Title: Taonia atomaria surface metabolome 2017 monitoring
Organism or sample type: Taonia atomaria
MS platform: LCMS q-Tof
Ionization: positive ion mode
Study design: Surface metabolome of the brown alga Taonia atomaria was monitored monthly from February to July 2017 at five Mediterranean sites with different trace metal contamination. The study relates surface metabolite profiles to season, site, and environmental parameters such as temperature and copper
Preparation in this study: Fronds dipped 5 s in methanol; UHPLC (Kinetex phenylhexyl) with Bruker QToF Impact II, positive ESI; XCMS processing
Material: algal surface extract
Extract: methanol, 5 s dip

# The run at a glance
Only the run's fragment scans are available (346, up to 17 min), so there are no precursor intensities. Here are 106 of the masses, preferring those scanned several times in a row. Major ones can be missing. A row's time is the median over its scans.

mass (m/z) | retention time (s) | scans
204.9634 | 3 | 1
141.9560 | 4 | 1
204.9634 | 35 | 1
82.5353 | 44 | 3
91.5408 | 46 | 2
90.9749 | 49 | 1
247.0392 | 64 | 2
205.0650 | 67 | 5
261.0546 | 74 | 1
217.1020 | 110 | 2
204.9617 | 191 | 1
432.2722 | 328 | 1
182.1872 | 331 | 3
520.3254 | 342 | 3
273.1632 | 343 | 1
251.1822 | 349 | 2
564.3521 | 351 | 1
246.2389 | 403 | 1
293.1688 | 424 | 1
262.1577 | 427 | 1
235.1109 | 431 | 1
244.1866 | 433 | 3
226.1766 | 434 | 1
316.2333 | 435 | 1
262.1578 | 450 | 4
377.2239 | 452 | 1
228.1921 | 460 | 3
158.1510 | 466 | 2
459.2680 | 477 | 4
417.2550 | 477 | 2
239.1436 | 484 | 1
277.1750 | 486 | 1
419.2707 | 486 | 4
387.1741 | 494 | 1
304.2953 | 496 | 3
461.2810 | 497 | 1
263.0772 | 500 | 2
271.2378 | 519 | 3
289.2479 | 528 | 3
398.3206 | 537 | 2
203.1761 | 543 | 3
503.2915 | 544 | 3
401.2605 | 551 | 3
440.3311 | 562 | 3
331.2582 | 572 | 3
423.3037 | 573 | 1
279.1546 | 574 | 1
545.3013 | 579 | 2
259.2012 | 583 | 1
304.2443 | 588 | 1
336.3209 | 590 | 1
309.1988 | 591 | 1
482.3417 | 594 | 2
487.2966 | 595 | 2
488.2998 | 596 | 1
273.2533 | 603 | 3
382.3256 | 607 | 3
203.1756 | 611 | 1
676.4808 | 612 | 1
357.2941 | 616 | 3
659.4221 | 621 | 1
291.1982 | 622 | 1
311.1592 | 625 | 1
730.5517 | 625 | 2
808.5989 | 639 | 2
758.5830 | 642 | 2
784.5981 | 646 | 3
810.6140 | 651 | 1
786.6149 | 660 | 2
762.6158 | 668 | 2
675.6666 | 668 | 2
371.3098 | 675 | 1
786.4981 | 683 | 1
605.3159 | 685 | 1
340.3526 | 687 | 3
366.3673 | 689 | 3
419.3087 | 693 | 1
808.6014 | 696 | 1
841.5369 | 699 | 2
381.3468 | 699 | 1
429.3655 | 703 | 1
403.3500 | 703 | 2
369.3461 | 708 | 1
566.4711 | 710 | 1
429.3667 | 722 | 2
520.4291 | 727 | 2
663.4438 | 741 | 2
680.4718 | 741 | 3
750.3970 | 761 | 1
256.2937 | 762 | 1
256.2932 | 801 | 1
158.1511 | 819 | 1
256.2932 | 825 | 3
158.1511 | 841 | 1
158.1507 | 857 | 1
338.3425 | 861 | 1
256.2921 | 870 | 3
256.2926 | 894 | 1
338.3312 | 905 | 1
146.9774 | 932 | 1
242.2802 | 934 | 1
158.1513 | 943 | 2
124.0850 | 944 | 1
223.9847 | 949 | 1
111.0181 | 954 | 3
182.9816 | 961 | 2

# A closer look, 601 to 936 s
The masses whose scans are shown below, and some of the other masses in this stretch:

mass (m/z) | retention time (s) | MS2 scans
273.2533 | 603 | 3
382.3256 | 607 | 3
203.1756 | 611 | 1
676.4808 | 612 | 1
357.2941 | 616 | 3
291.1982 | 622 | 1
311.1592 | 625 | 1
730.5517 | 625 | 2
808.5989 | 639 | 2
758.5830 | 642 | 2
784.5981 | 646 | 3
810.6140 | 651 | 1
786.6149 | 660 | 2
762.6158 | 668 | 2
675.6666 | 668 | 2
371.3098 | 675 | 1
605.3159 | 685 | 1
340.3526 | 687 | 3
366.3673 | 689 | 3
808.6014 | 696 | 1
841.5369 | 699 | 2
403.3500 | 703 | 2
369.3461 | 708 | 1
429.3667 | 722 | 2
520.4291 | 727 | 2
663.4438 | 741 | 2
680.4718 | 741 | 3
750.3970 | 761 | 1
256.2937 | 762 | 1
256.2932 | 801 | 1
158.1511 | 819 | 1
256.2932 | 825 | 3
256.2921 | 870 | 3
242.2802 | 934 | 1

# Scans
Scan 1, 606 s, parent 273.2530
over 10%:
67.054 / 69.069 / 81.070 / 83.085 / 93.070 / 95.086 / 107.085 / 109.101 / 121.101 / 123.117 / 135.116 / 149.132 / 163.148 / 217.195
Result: Small ions: 123.117 C9H15+, 83.085 C6H11+, 69.069 C5H9+, 67.054 C5H7+. Ranked ion formulas (unconfirmed): C15H33N2O2+, score 0.09. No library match.

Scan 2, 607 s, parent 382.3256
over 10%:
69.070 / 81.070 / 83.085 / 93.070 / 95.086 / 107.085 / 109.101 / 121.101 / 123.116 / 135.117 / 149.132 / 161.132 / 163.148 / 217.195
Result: Ion C23H44NO3+, likely [M+NH4]+ of C23H40O3; structure open. Estimated probability 0.86.
Peak formulas, by exact mass: 163.148: C12H19+; 161.132: C12H17+; 149.132: C11H17+; 135.117: C10H15+; 123.116: C9H15+; 121.101: C9H13+; 109.101: C8H13+; 107.085: C8H11+; 95.086: C7H11+; 93.070: C7H9+; 83.085: C6H11+; 81.070: C6H9+; 69.070: C5H9+

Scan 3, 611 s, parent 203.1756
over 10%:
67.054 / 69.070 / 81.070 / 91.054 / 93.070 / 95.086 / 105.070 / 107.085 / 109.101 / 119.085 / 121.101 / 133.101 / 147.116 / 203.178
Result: Ion formula C15H23+; adduct and structure open. Estimated probability 0.92.
Peak formulas, by exact mass: 203.178: C15H23+ precursor; 147.116: C11H15+ (C4H8 lost); 133.101: C10H13+ (C5H10 lost); 121.101: C9H13+ (C6H10 lost); 119.085: C9H11+ (C6H12 lost); 109.101: C8H13+ (C7H10 lost); 107.085: C8H11+ (C7H12 lost); 105.070: C8H9+ (C7H14 lost); 95.086: C7H11+ (C8H12 lost); 93.070: C7H9+ (C8H14 lost); 91.054: C7H7+ (C8H16 lost); 81.070: C6H9+ (C9H14 lost); 69.070: C5H9+ (C10H14 lost); 67.054: C5H7+ (C10H16 lost)

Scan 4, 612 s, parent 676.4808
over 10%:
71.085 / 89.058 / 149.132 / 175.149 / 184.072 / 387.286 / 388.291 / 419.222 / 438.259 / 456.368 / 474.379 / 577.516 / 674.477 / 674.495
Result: Small ions: 149.132 C11H17+, 71.085 C5H11+. No formula scored well. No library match.

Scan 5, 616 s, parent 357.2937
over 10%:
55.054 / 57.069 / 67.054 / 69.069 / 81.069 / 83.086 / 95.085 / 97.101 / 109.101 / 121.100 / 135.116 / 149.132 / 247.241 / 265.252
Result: Small ions: 149.132 C11H17+, 135.116 C10H15+, 121.100 C9H13+, 109.101 C8H13+, 97.101 C7H13+, 95.085 C7H11+, 83.086 C6H11+, 81.069 C6H9+, 69.069 C5H9+, 67.054 C5H7+, 57.069 C4H9+, 55.054 C4H7+. No formula scored well. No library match.

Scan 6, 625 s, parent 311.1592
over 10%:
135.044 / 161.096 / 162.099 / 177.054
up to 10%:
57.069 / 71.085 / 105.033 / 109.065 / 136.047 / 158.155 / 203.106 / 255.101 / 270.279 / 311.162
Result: Best structure, with high confidence: Avobenzone, COc1ccc(C(=O)CC(=O)c2ccc(C(C)(C)C)cc2)cc1 (C20H22O3, [M+H]+). Estimated probability 0.98. Class: Linear 1,3-diarylpropanoids.
Peak formulas, by exact mass: 311.162: C20H23O3+ precursor; 177.054: C10H9O3+ from *C(=O)CC(=O)c1ccc(OC)cc1; 161.096: C11H13O+ from *C(=O)c1ccc(C(C)(C)C)cc1; 135.044: C8H7O2+ methylenedioxybenzyl or methoxybenzoyl
Possible structures for C20H22O3 [M+H]+ (probability): Avobenzone, COc1ccc(C(=O)CC(=O)c2ccc(C(C)(C)C)cc2)cc1 98%; none of these 2%

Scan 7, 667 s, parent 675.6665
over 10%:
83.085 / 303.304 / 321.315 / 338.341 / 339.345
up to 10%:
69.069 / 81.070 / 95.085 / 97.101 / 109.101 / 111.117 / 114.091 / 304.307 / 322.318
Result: Ion formula C44H87N2O2+; adduct and structure open. Estimated probability 0.99.
Peak formulas, by exact mass: 338.341: C22H44NO+; 321.315: C22H41O+; 303.304: C22H39+; 111.117: C8H15+; 97.101: C7H13+; 95.085: C7H11+; 83.085: C6H11+; 81.070: C6H9+; 69.069: C5H9+

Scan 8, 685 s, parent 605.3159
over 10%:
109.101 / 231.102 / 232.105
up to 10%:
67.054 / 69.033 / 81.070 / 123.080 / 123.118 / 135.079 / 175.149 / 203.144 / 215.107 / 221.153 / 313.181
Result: Small ions: 123.118 C9H15+, 109.101 C8H13+, 81.070 C6H9+, 67.054 C5H7+. No formula scored well. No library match.

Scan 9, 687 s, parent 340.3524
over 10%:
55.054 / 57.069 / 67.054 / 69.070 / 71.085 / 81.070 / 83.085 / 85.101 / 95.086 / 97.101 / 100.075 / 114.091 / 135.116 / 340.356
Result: Ion formula probably C22H46NO+. Estimated probability 0.69.
Peak formulas, by exact mass: 340.356: C22H46NO+ precursor; 135.116: C10H15+; 114.091: C6H12NO+; 100.075: C5H10NO+; 97.101: C7H13+; 95.086: C7H11+; 85.101: C6H13+; 83.085: C6H11+; 81.070: C6H9+; 71.085: C5H11+; 69.070: C5H9+; 67.054: C5H7+; 57.069: C4H9+; 55.054: C4H7+
Possible structures for C22H45NO [M+H]+ (probability): Docosanamide, CCCCCCCCCCCCCCCCCCCCCC(N)=O 15%; none of these 85%

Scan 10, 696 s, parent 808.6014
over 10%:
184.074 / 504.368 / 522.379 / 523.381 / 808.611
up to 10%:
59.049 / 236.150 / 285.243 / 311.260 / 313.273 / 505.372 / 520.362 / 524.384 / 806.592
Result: DGTS or DGTA betaine lipid; DGTS 40:8; C50H81NO7; [M+H]+.
Peak formulas, by exact mass: 808.611: C50H82NO7+ precursor; 522.379: C30H52NO6+; 520.362: C30H50NO6+; 504.368: C30H50NO5+; 313.273: C19H37O3+; 285.243: C17H33O3+; 236.150: C10H22NO5+; 59.049: C3H7O+

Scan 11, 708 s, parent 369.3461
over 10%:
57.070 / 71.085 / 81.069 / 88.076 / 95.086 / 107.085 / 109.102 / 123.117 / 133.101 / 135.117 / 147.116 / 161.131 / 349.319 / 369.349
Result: Ion formula C27H45+; adduct and structure open. Estimated probability 1.00.
Peak formulas, by exact mass: 369.349: C27H45+ precursor; 147.116: C11H15+; 135.117: C10H15+; 133.101: C10H13+; 123.117: C9H15+; 109.102: C8H13+; 107.085: C8H11+; 95.086: C7H11+; 81.069: C6H9+; 71.085: C5H11+; 57.070: C4H9+

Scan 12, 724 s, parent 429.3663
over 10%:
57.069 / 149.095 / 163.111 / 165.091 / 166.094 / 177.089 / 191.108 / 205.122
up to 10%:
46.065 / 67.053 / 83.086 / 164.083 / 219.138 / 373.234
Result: Ion formula C29H49O2+; adduct and structure open. Estimated probability 0.99.
Peak formulas, by exact mass: 219.138: C14H19O2+; 205.122: C13H17O2+; 165.091: C10H13O2+; 163.111: C11H15O+; 149.095: C10H13O+; 83.086: C6H11+; 67.053: C5H7+
Possible structures (probability): Cc1c(C)c2c(c(C)c1O)C=CC(C)(CCCC(C)CCCC(C)CCCC(C)C)O2 as [M+H]+ 12%; Tocopherylquinone, CC1=C(C)C(=O)C(CCC(C)(O)CCCC(C)CCCC(C)CCCC(C)C)=C(C)C1=O as [M+H-H2O]+ 9%; Cc1c(C)c2c(c(C)c1O)CCC(C)(CCCC(C)CCCC(C)CCCC(C)(C)O)O2 as [M+H-H2O]+ 4%; 13-hydroxy-alpha-tocopherol, Cc1c(C)c2c(c(C)c1O)CCC(C)(CCCC(C)CCCC(C)CCCC(C)CO)O2 as [M+H-H2O]+ 3%; none of these 72%

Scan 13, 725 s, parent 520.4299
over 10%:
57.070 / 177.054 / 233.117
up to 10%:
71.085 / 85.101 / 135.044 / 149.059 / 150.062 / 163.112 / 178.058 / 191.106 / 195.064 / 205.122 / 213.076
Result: Ion C32H58NO4+, likely [M+NH4]+ of C32H54O4; structure open. Estimated probability 0.93.
Peak formulas, by exact mass: 233.117: C14H17O3+; 205.122: C13H17O2+; 191.106: C12H15O2+; 177.054: C10H9O3+; 149.059: C9H9O2+; 135.044: C8H7O2+; 85.101: C6H13+; 71.085: C5H11+; 57.070: C4H9+

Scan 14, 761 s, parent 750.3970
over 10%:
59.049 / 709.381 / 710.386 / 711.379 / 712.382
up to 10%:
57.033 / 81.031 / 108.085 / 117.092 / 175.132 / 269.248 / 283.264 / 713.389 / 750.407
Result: Small ions: 59.049 C3H7O+, 57.033 C3H5O+. No formula scored well. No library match.

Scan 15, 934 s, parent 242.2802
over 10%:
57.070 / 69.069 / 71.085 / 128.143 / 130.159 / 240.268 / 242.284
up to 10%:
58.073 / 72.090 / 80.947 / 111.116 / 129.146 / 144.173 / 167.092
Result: Ion formula C16H36N+; adduct and structure open. Estimated probability 0.92. Class: Organonitrogen compounds.
Peak formulas, by exact mass: 242.284: C16H36N+ precursor; 130.159: C8H20N+ (C8H16 lost); 128.143: C8H18N+ (C8H18 lost); 71.085: C5H11+ (C11H25N lost); 69.069: C5H9+; 57.070: C4H9+ (C12H27N lost)

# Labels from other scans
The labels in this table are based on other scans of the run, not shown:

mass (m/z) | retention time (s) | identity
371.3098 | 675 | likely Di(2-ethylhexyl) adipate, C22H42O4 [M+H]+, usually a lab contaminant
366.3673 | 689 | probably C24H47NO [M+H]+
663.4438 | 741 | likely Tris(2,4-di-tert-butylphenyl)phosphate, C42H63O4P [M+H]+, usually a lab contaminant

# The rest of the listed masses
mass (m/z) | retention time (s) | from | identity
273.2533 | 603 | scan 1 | no label
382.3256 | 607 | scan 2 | probably C23H40O3 [M+NH4]+
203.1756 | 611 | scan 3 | C15H23+
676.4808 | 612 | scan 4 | no label
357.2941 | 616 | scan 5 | no label
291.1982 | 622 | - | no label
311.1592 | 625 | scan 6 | Avobenzone, C20H22O3 [M+H]+
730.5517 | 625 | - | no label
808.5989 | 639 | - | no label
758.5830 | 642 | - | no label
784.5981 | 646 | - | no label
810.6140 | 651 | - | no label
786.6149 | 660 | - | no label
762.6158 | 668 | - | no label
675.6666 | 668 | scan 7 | C44H87N2O2+
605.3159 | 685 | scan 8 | no label
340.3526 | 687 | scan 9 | tentatively C22H46NO+
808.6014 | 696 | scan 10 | DGTS 40:8, C50H81NO7 [M+H]+
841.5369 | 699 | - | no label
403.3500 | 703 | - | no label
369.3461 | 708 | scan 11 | C27H45+
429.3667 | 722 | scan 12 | C29H49O2+
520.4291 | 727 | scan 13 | probably C32H54O4 [M+NH4]+
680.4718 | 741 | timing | probably [M+NH4]+ of the molecule that gives 663.4438 (likely Tris(2,4-di-tert-butylphenyl)phosphate), usually a lab contaminant
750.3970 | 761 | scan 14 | no label
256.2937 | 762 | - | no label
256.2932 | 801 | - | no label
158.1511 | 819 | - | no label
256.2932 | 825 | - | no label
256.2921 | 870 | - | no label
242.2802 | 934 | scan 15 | C16H36N+

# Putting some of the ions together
- At 741 s, 2 masses probably come from one molecule, likely Tris(2,4-di-tert-butylphenyl)phosphate (C42H63O4P), usually a lab contaminant: 663.4438 [M+H]+ and 680.4718 [M+NH4]+.